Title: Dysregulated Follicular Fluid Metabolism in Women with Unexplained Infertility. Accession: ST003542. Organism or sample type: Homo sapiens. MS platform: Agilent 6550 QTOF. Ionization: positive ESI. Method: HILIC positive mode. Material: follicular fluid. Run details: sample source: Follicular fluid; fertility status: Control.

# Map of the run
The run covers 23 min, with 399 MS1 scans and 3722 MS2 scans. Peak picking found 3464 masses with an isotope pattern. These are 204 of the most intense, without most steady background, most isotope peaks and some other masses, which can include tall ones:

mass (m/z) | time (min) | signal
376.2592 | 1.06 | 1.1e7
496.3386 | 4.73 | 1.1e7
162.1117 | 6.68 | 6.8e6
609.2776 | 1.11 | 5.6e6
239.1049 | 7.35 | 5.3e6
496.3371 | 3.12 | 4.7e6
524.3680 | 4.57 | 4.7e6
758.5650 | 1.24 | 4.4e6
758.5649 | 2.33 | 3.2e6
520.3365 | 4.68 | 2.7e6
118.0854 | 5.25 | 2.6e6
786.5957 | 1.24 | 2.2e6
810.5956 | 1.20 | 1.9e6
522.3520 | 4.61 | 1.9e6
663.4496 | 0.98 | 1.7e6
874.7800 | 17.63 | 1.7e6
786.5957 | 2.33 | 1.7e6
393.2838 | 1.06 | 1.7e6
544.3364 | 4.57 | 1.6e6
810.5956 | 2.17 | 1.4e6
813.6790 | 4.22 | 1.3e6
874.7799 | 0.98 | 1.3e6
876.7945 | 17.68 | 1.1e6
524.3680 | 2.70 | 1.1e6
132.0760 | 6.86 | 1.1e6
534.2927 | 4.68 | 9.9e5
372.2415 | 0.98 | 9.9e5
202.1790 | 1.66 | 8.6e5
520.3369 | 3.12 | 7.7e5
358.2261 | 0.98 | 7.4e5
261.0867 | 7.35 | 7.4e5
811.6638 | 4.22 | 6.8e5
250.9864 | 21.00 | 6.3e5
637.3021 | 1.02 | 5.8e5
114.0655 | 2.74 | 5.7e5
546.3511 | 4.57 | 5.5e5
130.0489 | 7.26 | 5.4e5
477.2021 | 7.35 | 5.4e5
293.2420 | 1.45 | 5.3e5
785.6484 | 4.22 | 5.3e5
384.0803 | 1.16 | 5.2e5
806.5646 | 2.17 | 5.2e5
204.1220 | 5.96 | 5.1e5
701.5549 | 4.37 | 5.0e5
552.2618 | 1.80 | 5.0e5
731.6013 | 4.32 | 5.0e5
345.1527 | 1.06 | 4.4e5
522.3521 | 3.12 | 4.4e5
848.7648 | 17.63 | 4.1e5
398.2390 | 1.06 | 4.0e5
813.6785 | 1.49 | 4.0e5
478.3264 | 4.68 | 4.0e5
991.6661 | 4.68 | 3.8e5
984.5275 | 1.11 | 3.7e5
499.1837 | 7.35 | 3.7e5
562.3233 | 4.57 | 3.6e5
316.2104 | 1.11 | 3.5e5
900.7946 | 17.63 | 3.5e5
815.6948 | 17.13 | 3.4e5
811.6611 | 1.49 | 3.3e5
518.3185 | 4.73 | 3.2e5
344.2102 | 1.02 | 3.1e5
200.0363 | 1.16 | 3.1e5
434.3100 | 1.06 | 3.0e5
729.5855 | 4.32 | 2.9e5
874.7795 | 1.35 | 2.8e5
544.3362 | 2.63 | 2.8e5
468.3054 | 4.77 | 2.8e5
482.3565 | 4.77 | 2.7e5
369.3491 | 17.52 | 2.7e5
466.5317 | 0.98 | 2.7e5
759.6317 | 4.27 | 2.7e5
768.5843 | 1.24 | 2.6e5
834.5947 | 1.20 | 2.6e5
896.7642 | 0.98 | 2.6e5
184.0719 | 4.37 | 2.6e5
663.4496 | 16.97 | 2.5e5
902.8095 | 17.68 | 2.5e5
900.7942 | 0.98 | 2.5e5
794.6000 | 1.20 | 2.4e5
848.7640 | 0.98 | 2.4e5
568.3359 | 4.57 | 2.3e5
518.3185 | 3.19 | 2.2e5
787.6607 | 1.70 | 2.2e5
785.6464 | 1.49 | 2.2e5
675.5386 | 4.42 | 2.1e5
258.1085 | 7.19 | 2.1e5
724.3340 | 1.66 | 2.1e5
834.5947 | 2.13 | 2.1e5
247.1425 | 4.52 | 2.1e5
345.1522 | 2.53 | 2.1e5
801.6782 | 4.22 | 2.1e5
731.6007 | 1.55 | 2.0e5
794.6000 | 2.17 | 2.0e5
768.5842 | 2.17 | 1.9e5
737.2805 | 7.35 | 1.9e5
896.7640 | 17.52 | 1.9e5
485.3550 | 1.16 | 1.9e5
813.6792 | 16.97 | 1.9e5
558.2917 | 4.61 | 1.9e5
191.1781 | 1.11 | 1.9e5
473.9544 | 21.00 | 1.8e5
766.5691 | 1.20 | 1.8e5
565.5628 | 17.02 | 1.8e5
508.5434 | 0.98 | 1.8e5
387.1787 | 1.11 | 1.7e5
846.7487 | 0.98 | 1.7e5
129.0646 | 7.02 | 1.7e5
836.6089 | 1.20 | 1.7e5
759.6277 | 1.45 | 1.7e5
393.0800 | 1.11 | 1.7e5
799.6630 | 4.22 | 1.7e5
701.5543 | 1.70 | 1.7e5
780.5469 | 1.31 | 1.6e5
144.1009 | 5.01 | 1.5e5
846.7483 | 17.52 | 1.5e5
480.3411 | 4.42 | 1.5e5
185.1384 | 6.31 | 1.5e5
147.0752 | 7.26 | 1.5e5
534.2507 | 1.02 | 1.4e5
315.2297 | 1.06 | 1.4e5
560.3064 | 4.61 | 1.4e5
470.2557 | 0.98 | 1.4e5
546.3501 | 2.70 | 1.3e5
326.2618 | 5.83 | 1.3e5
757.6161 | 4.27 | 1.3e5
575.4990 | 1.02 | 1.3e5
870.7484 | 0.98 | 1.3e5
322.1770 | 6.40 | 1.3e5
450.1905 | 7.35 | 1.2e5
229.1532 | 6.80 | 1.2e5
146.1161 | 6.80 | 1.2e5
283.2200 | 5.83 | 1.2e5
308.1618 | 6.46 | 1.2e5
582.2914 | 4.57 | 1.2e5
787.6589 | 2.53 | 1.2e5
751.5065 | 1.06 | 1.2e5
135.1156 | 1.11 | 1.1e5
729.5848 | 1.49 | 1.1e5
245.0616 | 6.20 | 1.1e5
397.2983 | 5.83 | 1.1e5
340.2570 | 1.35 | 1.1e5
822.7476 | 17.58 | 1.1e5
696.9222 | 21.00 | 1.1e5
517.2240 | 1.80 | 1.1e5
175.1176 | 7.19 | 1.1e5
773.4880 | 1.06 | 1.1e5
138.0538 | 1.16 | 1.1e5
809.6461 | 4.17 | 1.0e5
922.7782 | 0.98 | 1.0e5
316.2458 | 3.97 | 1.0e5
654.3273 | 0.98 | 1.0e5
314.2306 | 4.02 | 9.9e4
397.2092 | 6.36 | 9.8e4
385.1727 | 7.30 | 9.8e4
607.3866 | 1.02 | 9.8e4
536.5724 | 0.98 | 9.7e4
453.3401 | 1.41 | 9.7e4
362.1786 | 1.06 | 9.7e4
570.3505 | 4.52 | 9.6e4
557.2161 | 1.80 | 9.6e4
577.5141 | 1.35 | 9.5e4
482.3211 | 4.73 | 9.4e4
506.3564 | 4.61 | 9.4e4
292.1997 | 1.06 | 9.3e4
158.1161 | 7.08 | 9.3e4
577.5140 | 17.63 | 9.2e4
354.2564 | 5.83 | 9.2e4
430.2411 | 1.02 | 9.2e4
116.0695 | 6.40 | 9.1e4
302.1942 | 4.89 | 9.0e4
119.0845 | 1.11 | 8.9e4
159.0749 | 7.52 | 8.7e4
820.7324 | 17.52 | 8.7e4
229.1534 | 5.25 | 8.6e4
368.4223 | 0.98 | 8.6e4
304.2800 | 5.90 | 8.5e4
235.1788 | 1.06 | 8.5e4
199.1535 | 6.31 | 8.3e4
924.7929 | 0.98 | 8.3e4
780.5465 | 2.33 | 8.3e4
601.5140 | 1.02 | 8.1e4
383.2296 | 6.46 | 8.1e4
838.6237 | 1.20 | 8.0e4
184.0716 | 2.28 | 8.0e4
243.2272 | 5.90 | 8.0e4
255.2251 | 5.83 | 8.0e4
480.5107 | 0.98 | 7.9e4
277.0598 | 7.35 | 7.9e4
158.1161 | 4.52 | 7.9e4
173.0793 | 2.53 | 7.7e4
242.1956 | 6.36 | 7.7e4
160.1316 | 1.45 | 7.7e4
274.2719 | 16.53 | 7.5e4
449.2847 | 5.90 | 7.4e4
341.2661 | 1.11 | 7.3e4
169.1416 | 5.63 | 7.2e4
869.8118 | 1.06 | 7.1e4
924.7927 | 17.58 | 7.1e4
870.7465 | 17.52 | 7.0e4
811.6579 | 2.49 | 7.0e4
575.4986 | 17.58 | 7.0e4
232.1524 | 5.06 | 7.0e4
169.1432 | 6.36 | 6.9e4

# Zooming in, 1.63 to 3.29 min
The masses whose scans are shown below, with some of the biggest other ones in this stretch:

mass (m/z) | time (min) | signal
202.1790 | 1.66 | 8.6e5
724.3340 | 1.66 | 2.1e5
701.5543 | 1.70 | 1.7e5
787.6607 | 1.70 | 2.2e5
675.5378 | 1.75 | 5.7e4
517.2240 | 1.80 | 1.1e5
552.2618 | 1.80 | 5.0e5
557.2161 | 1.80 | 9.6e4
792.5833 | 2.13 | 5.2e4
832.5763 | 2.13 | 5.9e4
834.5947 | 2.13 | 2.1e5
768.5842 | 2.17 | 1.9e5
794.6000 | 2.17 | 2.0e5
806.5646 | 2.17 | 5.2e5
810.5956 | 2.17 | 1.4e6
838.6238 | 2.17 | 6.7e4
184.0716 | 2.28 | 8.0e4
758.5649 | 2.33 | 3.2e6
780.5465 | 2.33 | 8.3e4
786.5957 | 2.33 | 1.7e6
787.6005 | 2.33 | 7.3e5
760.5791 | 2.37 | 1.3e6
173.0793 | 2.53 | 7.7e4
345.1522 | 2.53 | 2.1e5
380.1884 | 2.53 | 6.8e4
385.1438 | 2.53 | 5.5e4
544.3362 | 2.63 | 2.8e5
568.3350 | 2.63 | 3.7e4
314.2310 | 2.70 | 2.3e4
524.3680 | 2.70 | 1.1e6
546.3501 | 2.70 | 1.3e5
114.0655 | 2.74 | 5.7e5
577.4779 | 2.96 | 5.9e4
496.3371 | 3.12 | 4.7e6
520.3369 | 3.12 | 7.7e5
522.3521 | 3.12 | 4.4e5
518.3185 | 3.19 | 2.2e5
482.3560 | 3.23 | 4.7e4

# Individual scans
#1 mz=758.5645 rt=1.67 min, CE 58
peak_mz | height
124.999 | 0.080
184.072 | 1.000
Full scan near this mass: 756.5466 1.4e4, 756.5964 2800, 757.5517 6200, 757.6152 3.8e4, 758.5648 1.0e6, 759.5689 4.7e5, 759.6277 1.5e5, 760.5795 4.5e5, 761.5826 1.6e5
Ion C42H81NO8P+, likely [M+H]+ of C42H80NO8P; structure open. Confidence 0.99. Class: Glycerophospholipids.
Fragment ions: 184.072 = C5H15NO4P+; 124.999 = C2H6O4P+

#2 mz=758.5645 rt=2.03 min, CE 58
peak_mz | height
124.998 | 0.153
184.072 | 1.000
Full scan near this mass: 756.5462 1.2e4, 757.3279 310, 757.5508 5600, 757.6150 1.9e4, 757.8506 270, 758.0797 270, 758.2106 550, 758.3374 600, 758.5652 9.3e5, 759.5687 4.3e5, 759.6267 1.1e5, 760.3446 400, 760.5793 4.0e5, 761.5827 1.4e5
Ion C42H81NO8P+, likely [M+H]+ of C42H80NO8P; structure open. Confidence 0.99. Class: Glycerophospholipids.
Fragment ions: 184.072 = C5H15NO4P+

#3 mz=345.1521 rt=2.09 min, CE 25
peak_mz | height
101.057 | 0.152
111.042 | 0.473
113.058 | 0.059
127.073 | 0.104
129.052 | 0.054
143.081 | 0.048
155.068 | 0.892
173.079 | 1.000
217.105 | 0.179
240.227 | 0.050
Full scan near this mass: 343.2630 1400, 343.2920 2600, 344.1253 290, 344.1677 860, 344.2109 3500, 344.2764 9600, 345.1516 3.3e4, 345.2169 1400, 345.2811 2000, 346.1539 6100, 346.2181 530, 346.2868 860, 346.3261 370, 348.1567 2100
Ion formula probably C16H25O8+. Confidence 0.67.
Fragment ions: 217.105 = C10H17O5+ loss of C6H8O3; 173.079 = C8H13O4+ loss of C8H12O4; 155.068 = C8H11O3+ loss of C8H14O5; 127.073 = C7H11O2+; 113.058 = C6H9O2+; 111.042 = C6H7O2+

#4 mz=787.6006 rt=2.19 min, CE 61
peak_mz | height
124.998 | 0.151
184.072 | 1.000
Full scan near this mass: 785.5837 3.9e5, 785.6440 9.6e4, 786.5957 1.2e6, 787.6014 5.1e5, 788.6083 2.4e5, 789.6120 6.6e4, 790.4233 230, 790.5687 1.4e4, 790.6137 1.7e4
Ion formula probably C44H85NO8P+. What was isolated is the M+1 isotope of that ion. Confidence 0.68.

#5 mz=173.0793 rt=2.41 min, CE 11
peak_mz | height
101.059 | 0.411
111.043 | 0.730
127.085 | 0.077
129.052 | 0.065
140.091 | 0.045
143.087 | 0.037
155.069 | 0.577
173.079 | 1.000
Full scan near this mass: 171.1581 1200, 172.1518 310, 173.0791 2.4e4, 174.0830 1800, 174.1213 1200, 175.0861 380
This mass peaks at the same time as that of scan 3, which has this ion among its fragments, so it may be a piece formed before the scan. From this scan alone: Ion formula C8H13O4+; adduct and structure open. Confidence 1.00.
Fragment ions: 173.079 = C8H13O4+ (precursor); 155.069 = C8H11O3+ loss of H2O; 111.043 = C6H7O2+ loss of C2H6O2; 101.059 = C5H9O2+ loss of C3H4O2

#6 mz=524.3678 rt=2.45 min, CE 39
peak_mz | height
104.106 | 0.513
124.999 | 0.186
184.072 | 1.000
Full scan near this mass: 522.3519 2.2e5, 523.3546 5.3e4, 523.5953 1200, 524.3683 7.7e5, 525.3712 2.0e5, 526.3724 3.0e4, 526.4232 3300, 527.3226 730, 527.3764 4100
LPC 18:0, C26H54NO7P, [M+H]+; lysophosphatidylcholine by its class-specific fragments.
Fragment ions: 184.072 = C5H15NO4P+; 124.999 = C2H6O4P+; 104.106 = C5H14NO+

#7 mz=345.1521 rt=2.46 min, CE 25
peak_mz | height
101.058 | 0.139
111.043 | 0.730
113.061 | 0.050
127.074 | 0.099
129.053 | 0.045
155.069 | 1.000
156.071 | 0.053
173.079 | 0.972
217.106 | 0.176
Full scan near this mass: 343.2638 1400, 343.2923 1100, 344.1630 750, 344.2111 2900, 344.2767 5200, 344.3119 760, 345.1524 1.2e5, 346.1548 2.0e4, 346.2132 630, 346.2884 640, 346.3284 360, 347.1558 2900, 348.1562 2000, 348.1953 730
Ion formula probably C16H25O8+. Confidence 0.67.
Fragment ions: 173.079 = C8H13O4+ loss of C8H12O4; 155.069 = C8H11O3+ loss of C8H14O5; 129.053 = C6H9O3+; 127.074 = C7H11O2+; 111.043 = C6H7O2+; 101.058 = C5H9O2+

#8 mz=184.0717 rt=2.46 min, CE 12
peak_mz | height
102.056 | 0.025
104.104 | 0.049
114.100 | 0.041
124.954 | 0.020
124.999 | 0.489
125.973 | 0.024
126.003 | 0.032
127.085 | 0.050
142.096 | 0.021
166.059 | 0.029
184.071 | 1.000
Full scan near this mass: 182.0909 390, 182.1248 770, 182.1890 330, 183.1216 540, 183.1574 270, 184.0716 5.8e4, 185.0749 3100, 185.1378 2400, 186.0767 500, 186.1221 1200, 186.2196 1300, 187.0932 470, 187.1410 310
This mass peaks at the same time as that of scan 1, whose fragments include this mass, so it may be a piece broken off in the ion source. Going by this scan only: Ion formula probably C5H15NO4P+. May be an in-source fragment. Confidence 0.85.
Fragment ions: 184.071 = C5H15NO4P+ (precursor); 124.999 = C2H6O4P+ loss of C3H9N

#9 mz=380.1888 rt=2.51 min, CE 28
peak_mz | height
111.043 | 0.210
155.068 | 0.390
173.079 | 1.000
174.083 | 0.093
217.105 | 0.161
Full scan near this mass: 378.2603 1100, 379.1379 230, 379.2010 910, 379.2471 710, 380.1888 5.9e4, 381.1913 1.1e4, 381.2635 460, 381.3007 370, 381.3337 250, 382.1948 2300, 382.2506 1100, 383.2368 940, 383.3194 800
Tentatively O=C(O)CCCCC(=O)OCCOCCOC(=O)CCCCC(=O)O or a related isomer (C16H26O9, [M+NH4]+). Confidence 0.52. Class: Carboxylic acids and derivatives.
Structure candidates for C16H26O9 [M+NH4]+, most likely first: 0.45 O=C(O)CCCCC(=O)OCCOCCOC(=O)CCCCC(=O)O; 0.55 none of these
Fragment ions: 217.105 = C10H17O5+ loss of C6H13NO4; 173.079 = C8H13O4+; 155.068 = C8H11O3+; 111.043 = C6H7O2+

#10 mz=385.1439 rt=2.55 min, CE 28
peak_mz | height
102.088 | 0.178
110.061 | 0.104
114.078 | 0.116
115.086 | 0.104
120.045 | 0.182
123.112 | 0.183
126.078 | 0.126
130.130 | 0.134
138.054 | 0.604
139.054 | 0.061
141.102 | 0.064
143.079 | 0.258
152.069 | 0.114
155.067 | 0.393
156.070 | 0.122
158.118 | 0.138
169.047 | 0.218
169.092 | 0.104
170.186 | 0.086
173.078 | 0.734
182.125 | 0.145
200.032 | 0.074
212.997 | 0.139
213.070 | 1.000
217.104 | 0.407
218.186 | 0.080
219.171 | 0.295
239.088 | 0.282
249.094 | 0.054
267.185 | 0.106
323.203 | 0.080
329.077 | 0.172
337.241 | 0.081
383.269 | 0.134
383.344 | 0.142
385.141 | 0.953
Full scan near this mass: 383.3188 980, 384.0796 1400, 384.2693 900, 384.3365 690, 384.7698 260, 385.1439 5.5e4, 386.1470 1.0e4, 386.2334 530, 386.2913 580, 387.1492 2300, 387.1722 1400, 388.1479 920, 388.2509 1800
Comes out with scan 9, and together they fit one molecule, C16H26O9, as [M+NH4]+ there and [M+Na]+ here. Without that clue: Small ions: 152.069 C8H10NO2+, 138.054 C7H8NO2+, 115.086 C5H11N2O+. Formula: undetermined. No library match.

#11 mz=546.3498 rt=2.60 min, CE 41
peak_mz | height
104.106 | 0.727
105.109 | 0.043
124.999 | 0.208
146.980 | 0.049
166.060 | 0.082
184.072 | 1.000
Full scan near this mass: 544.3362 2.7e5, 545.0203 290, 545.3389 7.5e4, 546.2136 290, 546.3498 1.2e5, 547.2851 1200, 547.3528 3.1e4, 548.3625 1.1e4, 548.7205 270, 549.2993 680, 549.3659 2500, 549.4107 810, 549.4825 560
Elutes with scan 6, and the two masses fit one molecule, C26H54NO7P, as [M+H]+ there and [M+Na]+ here. That would make the ion C26H54NNaO7P+.
Fragment ions: 146.980 = C2H5NaO4P+; 104.106 = C5H14NO+

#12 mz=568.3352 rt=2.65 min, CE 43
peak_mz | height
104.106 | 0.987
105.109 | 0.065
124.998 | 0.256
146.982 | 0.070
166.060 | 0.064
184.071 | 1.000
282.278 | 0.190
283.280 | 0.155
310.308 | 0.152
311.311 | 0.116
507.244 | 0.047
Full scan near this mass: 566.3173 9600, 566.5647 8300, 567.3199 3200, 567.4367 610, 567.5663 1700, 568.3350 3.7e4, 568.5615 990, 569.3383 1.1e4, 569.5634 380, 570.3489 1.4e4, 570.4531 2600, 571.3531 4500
Ion C30H51NO7P+, likely [M+H]+ of C30H50NO7P; structure open. Confidence 0.78. Class: Glycerophospholipids.
Fragment ions: 310.308 = C20H40NO+; 184.071 = C5H15NO4P+; 124.998 = C2H6O4P+; 104.106 = C5H14NO+

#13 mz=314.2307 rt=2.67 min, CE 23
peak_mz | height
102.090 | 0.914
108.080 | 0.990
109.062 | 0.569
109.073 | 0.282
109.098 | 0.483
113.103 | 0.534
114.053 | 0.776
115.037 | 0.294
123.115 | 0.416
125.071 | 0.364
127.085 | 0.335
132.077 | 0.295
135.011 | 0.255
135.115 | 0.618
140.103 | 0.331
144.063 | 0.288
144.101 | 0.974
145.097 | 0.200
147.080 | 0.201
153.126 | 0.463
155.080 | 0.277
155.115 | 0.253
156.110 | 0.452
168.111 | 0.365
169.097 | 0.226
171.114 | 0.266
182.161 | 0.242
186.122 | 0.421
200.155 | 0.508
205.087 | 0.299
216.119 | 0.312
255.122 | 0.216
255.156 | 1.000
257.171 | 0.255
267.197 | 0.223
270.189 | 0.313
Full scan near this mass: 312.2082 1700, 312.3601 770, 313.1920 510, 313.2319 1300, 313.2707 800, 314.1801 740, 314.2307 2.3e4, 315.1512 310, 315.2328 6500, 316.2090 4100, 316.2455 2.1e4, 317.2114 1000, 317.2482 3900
Small ions: 153.126 C10H17O+, 144.101 C7H14NO2+, 108.080 C7H10N+, 102.090 C5H12NO+. Formula: undetermined. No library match.

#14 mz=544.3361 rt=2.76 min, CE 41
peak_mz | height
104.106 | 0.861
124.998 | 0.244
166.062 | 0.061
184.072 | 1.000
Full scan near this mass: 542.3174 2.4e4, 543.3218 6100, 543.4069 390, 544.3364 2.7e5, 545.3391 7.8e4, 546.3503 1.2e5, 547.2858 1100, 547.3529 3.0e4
Probably LPC 20:4, C28H50NO7P, as [M+H]+. Confidence 0.89.
Fragment ions: 184.072 = C5H15NO4P+; 166.062 = C5H13NO3P+; 124.998 = C2H6O4P+; 104.106 = C5H14NO+

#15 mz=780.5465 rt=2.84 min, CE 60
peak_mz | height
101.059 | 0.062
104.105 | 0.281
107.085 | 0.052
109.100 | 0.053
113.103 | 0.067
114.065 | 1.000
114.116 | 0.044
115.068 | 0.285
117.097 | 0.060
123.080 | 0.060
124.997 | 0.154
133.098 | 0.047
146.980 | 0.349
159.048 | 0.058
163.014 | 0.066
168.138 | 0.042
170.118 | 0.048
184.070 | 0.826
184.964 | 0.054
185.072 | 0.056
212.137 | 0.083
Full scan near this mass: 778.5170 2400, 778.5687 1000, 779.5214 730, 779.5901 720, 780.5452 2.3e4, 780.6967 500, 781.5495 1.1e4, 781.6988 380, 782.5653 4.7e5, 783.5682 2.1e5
This mass peaks at the same time as that of scan 1, and the two masses fit one molecule, C42H80NO8P, as [M+H]+ there and [M+Na]+ here. From this scan alone: Ion formula probably C44H79NO8P+. A better scan would help confirm this.

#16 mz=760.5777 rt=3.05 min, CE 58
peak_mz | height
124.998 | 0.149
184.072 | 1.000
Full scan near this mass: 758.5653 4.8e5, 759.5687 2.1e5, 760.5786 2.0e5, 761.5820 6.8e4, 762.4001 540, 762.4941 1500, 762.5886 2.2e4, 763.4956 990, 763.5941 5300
Ion C42H83NO8P+, likely [M+H]+ of C42H82NO8P; structure open. Confidence 0.98. Class: Glycerophospholipids.
Fragment ions: 184.072 = C5H15NO4P+; 124.998 = C2H6O4P+

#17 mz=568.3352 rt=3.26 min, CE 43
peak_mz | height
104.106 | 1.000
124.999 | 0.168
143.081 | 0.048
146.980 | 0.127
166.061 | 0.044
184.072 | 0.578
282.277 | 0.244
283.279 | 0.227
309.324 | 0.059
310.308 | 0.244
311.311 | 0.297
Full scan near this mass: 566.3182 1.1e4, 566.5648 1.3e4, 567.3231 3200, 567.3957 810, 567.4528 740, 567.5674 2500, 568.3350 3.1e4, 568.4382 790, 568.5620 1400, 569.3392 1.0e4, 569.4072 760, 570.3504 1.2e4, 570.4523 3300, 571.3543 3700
Ion C30H51NO7P+, likely [M+H]+ of C30H50NO7P; structure open. Confidence 0.73. Class: Glycerophospholipids.
Fragment ions: 310.308 = C20H40NO+; 282.277 = C18H36NO+; 184.072 = C5H15NO4P+; 166.061 = C5H13NO3P+; 124.999 = C2H6O4P+; 104.106 = C5H14NO+

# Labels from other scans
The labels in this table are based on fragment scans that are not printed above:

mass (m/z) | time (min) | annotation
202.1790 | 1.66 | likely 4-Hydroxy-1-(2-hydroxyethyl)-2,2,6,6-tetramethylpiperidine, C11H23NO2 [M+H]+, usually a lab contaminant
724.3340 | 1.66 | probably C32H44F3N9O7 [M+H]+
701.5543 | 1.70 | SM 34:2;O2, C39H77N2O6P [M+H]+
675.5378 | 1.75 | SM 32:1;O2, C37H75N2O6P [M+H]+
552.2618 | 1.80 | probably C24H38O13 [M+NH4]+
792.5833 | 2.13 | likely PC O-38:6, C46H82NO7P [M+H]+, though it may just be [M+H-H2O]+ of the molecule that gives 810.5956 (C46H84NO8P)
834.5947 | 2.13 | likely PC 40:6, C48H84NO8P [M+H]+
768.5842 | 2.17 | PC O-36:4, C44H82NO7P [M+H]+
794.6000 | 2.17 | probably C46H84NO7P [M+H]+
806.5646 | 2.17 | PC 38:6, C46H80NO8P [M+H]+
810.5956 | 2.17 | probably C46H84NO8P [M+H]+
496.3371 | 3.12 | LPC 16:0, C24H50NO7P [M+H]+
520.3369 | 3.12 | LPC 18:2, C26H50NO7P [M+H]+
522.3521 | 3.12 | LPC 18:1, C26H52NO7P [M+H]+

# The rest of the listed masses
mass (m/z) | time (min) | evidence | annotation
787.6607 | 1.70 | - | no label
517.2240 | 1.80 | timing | probably [M+H-H2O]+ of the molecule that gives 552.2618 (C24H38O13)
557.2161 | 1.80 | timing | probably [M+Na]+ of the molecule that gives 552.2618 (C24H38O13)
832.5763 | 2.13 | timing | probably [M+Na]+ of the molecule that gives 810.5956 (C46H84NO8P)
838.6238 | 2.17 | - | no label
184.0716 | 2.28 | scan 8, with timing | C5H15NO4P+, probably an in-source fragment of the molecule that gives 758.5649 (C42H80NO8P)
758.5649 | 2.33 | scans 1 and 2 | probably C42H80NO8P [M+H]+
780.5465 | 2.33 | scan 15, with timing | tentatively C44H79NO8P+, though it may just be [M+Na]+ of the molecule that gives 758.5649 (C42H80NO8P)
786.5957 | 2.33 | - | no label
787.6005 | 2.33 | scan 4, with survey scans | probably an isotope peak of 786.5957
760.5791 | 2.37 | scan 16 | probably C42H82NO8P [M+H]+
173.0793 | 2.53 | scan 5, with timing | C8H13O4+, probably an in-source fragment of the molecule that gives 380.1884 (tentatively O=C(O)CCCCC(=O)OCCOCCOC(=O)CCCCC(=O)O or an isomer), usually a lab contaminant
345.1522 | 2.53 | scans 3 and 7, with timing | probably [M+H-H2O]+ of the molecule that gives 380.1884 (tentatively O=C(O)CCCCC(=O)OCCOCCOC(=O)CCCCC(=O)O or an isomer), usually a lab contaminant
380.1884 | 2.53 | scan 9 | tentatively O=C(O)CCCCC(=O)OCCOCCOC(=O)CCCCC(=O)O or an isomer, C16H26O9 [M+NH4]+, usually a lab contaminant
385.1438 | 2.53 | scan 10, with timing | probably [M+Na]+ of the molecule that gives 380.1884 (tentatively O=C(O)CCCCC(=O)OCCOCCOC(=O)CCCCC(=O)O or an isomer), usually a lab contaminant
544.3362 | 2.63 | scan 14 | likely LPC 20:4, C28H50NO7P [M+H]+
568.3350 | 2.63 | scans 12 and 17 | probably C30H50NO7P [M+H]+
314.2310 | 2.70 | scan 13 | no label
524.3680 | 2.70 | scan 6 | LPC 18:0, C26H54NO7P [M+H]+
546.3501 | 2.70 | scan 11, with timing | probably [M+Na]+ of the molecule that gives 524.3680 (LPC 18:0)
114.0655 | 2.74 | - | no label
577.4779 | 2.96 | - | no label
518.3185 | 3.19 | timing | probably [M+Na]+ of the molecule that gives 496.3371 (LPC 16:0)
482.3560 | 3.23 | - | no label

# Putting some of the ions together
- At 1.80 min, 3 masses probably come from one molecule, C24H38O13: 552.2618 [M+NH4]+, 557.2161 [M+Na]+ and 517.2240 [M+H-H2O]+.
- At 2.17 min, 2 masses probably come from one molecule, C46H84NO8P: 810.5956 [M+H]+ and 832.5763 [M+Na]+.
- At 2.33 min, 2 masses probably come from one molecule, C42H80NO8P: 758.5649 [M+H]+ and 184.0716 fragment.
- At 2.53 min, 4 masses probably come from one molecule, tentatively O=C(O)CCCCC(=O)OCCOCCOC(=O)CCCCC(=O)O or an isomer (C16H26O9), usually a lab contaminant: 380.1884 [M+NH4]+, 385.1438 [M+Na]+, 345.1522 [M+H-H2O]+ and 173.0793 fragment.
- At 2.70 min, 2 masses probably come from one molecule, LPC 18:0 (C26H54NO7P): 524.3680 [M+H]+ and 546.3501 [M+Na]+.
- At 3.12 min, 2 masses probably come from one molecule, LPC 16:0 (C24H50NO7P): 496.3371 [M+H]+ and 518.3185 [M+Na]+.